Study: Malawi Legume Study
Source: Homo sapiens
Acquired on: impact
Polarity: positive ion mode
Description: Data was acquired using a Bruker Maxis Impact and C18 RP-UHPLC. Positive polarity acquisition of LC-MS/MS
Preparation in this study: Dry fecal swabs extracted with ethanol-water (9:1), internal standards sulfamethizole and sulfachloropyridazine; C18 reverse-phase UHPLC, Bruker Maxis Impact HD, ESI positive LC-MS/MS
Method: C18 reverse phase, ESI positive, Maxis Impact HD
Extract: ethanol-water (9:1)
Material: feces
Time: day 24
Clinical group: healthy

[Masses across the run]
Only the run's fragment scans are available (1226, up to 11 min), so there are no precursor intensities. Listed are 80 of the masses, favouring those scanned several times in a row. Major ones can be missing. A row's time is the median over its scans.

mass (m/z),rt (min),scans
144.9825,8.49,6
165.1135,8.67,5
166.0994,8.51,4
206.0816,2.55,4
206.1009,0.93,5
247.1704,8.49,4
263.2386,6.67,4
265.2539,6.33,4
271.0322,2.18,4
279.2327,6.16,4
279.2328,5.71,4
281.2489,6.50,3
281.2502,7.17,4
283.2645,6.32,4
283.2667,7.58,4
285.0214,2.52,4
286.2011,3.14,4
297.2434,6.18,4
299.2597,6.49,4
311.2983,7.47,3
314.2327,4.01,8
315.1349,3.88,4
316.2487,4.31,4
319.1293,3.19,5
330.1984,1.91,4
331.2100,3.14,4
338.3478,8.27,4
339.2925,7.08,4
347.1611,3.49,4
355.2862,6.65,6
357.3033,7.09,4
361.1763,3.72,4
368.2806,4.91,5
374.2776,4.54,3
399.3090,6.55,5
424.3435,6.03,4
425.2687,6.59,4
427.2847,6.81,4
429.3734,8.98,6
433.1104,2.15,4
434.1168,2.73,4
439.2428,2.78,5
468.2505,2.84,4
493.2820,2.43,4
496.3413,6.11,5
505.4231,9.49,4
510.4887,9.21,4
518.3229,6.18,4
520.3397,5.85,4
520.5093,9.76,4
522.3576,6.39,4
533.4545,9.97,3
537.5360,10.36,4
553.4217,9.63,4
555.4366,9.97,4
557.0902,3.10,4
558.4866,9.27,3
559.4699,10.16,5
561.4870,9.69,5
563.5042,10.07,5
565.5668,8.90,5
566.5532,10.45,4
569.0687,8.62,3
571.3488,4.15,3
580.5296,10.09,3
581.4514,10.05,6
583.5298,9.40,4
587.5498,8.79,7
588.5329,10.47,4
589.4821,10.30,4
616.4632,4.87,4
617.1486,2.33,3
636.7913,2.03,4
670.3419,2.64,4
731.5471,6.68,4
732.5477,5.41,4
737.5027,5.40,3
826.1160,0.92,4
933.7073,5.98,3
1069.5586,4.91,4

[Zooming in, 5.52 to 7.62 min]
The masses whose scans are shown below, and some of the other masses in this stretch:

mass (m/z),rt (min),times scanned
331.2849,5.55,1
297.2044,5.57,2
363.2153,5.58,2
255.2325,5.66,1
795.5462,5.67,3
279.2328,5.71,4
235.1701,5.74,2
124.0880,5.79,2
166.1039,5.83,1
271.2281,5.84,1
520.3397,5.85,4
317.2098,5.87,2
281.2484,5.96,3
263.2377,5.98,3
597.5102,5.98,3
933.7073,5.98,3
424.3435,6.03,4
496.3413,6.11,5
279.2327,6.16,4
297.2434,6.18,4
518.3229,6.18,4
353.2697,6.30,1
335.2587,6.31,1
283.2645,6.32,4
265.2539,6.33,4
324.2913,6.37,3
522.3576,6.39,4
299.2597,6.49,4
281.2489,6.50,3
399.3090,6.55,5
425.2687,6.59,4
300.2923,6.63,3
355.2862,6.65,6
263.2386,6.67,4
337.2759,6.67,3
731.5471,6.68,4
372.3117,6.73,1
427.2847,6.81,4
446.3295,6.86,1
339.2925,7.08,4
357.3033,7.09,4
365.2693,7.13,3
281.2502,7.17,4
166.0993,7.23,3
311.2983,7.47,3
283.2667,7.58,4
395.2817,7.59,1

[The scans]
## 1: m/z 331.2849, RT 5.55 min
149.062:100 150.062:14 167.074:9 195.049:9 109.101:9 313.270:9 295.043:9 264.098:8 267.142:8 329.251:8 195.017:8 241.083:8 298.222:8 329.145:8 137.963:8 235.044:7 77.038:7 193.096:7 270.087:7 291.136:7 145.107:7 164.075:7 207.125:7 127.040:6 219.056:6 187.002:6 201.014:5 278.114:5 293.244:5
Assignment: Tentative composition C19H39O4+. Much of the strong signal is not assigned to this ion.

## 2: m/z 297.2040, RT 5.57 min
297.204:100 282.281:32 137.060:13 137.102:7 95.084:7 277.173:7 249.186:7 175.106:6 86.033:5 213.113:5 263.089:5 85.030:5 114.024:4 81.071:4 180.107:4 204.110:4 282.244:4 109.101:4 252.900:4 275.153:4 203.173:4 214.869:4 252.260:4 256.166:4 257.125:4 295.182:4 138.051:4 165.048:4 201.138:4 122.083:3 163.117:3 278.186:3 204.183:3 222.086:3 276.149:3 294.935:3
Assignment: Ion formula C15H30NaO4+; adduct and structure open. This ion alone may not settle the call.

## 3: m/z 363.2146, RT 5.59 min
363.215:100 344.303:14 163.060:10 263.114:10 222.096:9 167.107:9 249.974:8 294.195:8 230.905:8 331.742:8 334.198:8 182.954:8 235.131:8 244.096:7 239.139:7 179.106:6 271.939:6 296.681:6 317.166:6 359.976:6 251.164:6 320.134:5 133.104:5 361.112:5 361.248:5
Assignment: Ion formula C19H32NaO5+; adduct and structure open. This ion alone may not settle the call.

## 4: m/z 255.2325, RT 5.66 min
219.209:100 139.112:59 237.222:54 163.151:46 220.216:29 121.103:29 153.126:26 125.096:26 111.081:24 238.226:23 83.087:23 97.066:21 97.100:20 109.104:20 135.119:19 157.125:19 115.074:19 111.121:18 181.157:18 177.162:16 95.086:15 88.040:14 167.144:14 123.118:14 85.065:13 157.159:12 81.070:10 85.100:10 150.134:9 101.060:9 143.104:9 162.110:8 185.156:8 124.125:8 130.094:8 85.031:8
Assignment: Ion formula C16H31O2+; adduct and structure open.

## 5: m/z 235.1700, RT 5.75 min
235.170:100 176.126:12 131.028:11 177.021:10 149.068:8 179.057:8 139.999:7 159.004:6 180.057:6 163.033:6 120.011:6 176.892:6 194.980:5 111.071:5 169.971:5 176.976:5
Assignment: Tentative composition C15H23O2+. A better scan would help confirm this.

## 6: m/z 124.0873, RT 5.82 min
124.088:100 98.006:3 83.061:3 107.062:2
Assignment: Ion formula C6H10N3+; adduct and structure open. A better scan would help confirm this.

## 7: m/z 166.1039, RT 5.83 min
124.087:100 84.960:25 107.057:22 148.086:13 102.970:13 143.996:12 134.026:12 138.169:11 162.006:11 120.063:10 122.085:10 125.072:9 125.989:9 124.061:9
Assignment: Losses from the precursor: C2H6O to 120.063.

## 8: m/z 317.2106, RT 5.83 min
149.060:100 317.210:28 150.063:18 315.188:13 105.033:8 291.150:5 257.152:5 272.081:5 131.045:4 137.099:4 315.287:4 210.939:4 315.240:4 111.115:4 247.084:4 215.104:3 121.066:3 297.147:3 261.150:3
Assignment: Tentative composition C20H29O3+. A better scan would help confirm this. Confidence 0.72.
Structure candidates for C20H28O3 [M+H]+, most likely first: COC(=O)C1=C(CCC=C(C)CCC=C(C)C)OC2C=CCC12: 0.06; CC(C)c1cc(C=O)c(C2(C)CCCC(C)(C)C2C=O)cc1O: 0.06; other: 0.88
Peak formulas, by exact mass: 105.033 = C7H5O+; 149.060 = C9H9O2+; 317.210 = precursor

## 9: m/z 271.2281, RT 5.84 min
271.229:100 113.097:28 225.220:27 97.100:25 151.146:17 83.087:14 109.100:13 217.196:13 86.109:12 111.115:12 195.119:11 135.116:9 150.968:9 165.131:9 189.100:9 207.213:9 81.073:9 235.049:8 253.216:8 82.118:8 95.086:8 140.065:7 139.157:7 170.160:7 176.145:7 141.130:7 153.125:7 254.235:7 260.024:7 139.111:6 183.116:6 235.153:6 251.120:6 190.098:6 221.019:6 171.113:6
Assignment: Tentative composition C16H31O3+.

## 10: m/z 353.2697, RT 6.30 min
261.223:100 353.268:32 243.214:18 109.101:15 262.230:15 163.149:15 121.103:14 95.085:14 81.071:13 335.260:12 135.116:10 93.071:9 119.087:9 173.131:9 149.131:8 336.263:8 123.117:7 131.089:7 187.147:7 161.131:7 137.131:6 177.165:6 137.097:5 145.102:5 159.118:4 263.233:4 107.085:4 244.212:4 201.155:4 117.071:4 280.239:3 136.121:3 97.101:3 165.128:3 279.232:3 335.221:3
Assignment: C21H37O4+; most likely C21H36O4 as [M+H]+. No structure assigned. Confidence 0.99. Class: Fatty Acyls.
Peak formulas, by exact mass: 81.071 = C6H9+; 93.071 = C7H9+; 95.085 = C7H11+; 107.085 = C8H11+; 109.101 = C8H13+; 119.087 = C9H11+; 121.103 = C9H13+; 123.117 = C9H15+; 137.097 = C9H13O+; 145.102 = C11H13+; 159.118 = C12H15+; 163.149 = C12H19+; 177.165 = C13H21+; 261.223 = C18H29O+ loss of C3H8O3; 262.230 = C18H30O+•; 335.260 = C21H35O3+ loss of H2O; 353.268 = precursor

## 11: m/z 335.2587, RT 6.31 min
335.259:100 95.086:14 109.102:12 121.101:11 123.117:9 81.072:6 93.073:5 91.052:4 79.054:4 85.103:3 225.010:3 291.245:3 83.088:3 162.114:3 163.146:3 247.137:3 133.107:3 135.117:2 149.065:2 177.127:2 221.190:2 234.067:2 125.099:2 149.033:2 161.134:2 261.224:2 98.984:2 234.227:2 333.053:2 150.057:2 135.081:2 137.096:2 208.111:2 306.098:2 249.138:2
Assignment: Elutes with scan 10, and the two masses fit one molecule, C21H36O4, as [M+H]+ there and [M+H-H2O]+ here. So this ion is probably C21H35O3+.

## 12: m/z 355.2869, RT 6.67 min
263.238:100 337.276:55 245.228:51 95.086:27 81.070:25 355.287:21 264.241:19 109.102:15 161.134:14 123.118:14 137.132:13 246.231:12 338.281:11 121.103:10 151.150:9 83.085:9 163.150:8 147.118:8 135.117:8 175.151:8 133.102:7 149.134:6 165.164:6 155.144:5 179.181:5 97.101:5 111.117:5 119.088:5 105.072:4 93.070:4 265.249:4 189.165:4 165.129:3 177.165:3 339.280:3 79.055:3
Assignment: MG 18:2, C21H38O4, [M+H]+ (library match). Double-bond position and branching are not determined. (monoacylglycerol).
Peak formulas, by exact mass: 79.055 = C6H7+; 81.070 = C6H9+; 83.085 = C6H11+; 93.070 = C7H9+; 95.086 = C7H11+; 97.101 = C7H13+; 109.102 = C8H13+; 111.117 = C8H15+; 121.103 = C9H13+; 123.118 = C9H15+; 133.102 = C10H13+; 135.117 = C10H15+; 137.132 = C10H17+; 147.118 = C11H15+; 149.134 = C11H17+; 151.150 = C11H19+; 155.144 = C10H19O+; 161.134 = C12H17+; 165.164 = C12H21+; 177.165 = C13H21+; 179.181 = C13H23+; 189.165 = C14H21+; 245.228 = C18H29+; 263.238 = C18H31O+ loss of C3H8O3; 337.276 = C21H37O3+ loss of H2O; 355.287 = precursor

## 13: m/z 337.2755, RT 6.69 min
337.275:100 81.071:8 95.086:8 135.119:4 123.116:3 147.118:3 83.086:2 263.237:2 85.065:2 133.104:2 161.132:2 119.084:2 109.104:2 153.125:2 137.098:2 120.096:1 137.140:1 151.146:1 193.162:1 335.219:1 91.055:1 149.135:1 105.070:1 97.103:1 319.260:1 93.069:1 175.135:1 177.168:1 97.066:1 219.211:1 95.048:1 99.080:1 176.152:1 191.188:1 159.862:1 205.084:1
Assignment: Elutes with scan 12, and the two masses fit one molecule, C21H38O4, as [M+H]+ there and [M+H-H2O]+ here. The ion is then C21H37O3+.
Peak formulas, by exact mass: 81.071 = C6H9+; 83.086 = C6H11+; 85.065 = C5H9O+; 91.055 = C7H7+; 95.086 = C7H11+; 97.066 = C6H9O+; 97.103 = C7H13+; 99.080 = C6H11O+; 105.070 = C8H9+; 147.118 = C11H15+; 161.132 = C12H17+; 219.211 = C16H27+; 263.237 = C18H31O+ loss of C3H6O2; 337.275 = precursor

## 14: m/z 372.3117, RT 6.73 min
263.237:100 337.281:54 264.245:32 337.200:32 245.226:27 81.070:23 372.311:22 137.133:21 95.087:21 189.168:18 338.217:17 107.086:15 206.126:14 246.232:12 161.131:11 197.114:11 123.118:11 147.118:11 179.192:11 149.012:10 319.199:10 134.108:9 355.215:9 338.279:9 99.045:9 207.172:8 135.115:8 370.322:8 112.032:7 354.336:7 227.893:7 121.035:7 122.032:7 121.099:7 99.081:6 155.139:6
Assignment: Tentatively the lipid MG 18:2 (C21H38O4, [M+NH4]+). Confidence 0.65.
Peak formulas, by exact mass: 81.070 = C6H9+; 95.087 = C7H11+; 99.045 = C5H7O2+; 99.081 = C6H11O+; 107.086 = C8H11+; 123.118 = C9H15+; 137.133 = C10H17+; 147.118 = C11H15+; 263.237 = C18H31O+; 372.311 = precursor

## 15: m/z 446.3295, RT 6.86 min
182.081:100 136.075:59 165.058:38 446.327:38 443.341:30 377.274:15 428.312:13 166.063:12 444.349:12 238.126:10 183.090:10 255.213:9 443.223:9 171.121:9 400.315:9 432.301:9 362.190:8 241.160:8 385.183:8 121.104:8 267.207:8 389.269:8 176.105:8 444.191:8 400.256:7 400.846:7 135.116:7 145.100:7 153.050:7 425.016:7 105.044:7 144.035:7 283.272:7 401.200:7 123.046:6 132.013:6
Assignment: Ion formula C27H44NO4+; adduct and structure open. Confidence 0.96. Class: Carboxylic acids and derivatives.
Peak formulas, by exact mass: 135.116 = C10H15+; 165.058 = C12H7N+•; 182.081 = C9H12NO3+; 241.160 = C17H21O+; 255.213 = C19H27+; 377.274 = C26H35NO+•; 389.269 = C24H37O4+ loss of C3H7N; 446.327 = precursor

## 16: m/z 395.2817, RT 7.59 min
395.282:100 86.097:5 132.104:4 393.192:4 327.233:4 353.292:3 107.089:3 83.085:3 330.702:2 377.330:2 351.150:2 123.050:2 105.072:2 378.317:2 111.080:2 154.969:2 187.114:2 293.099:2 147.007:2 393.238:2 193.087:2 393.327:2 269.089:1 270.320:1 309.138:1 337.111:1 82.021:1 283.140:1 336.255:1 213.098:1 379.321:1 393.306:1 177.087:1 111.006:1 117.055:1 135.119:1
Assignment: Fragments with one fitting formula: 117.055 C5H9O3+, 86.097 C5H12N+, 83.085 C6H11+.

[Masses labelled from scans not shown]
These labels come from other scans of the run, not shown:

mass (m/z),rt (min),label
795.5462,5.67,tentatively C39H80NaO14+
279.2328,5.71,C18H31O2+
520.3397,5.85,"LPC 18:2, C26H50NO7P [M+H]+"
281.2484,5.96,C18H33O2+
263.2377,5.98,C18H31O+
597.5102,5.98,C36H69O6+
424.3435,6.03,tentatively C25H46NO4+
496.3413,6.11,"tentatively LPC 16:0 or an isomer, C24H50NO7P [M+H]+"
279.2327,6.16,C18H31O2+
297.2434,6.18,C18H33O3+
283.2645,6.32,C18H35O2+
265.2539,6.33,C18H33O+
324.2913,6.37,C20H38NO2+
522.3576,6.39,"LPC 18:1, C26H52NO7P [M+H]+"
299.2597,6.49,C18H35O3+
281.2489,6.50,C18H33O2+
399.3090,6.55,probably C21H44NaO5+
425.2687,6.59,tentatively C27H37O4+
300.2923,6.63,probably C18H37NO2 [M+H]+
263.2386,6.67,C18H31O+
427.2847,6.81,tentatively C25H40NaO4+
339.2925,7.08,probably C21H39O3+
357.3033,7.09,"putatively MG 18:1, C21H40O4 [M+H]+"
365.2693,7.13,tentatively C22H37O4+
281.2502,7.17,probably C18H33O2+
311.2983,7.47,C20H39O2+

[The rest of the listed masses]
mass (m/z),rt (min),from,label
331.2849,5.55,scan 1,tentatively C19H39O4+ (the spectrum may be mixed)
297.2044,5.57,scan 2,probably C15H30NaO4+
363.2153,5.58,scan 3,probably C19H32NaO5+
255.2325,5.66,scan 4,probably C16H31O2+
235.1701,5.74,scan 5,tentatively C15H23O2+
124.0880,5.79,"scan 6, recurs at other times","probably C6H10N3+ (perhaps background, or a peak's tail)"
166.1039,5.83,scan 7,unknown
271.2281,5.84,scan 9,tentatively C16H31O3+
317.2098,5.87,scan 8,tentatively C20H29O3+
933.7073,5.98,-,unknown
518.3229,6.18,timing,probably [M+Na]+ of the molecule that gives 496.3413 (tentatively LPC 16:0 or an isomer)
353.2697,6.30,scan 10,probably C21H36O4 [M+H]+
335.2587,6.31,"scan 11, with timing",probably [M+H-H2O]+ of the molecule that gives 353.2697 (C21H36O4)
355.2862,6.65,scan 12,"putatively MG 18:2, C21H38O4 [M+H]+"
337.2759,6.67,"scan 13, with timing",probably [M+H-H2O]+ of the molecule that gives 355.2862 (putatively MG 18:2)
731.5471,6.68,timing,probably [2M+Na]+ of the molecule that gives 355.2862 (putatively MG 18:2)
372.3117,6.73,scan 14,"tentatively MG 18:2, C21H38O4 [M+NH4]+"
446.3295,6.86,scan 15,C27H44NO4+
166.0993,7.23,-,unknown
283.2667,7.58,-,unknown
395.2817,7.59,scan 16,unknown

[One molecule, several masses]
- At 6.11 min, 2 masses probably come from one molecule, tentatively LPC 16:0 or an isomer (C24H50NO7P): 496.3413 [M+H]+ and 518.3229 [M+Na]+.
- At 6.30 min, 2 masses probably come from one molecule, C21H36O4: 353.2697 [M+H]+ and 335.2587 [M+H-H2O]+.
- At 6.65 min, 3 masses probably come from one molecule, putatively MG 18:2 (C21H38O4): 355.2862 [M+H]+, 337.2759 [M+H-H2O]+ and 731.5471 [2M+Na]+.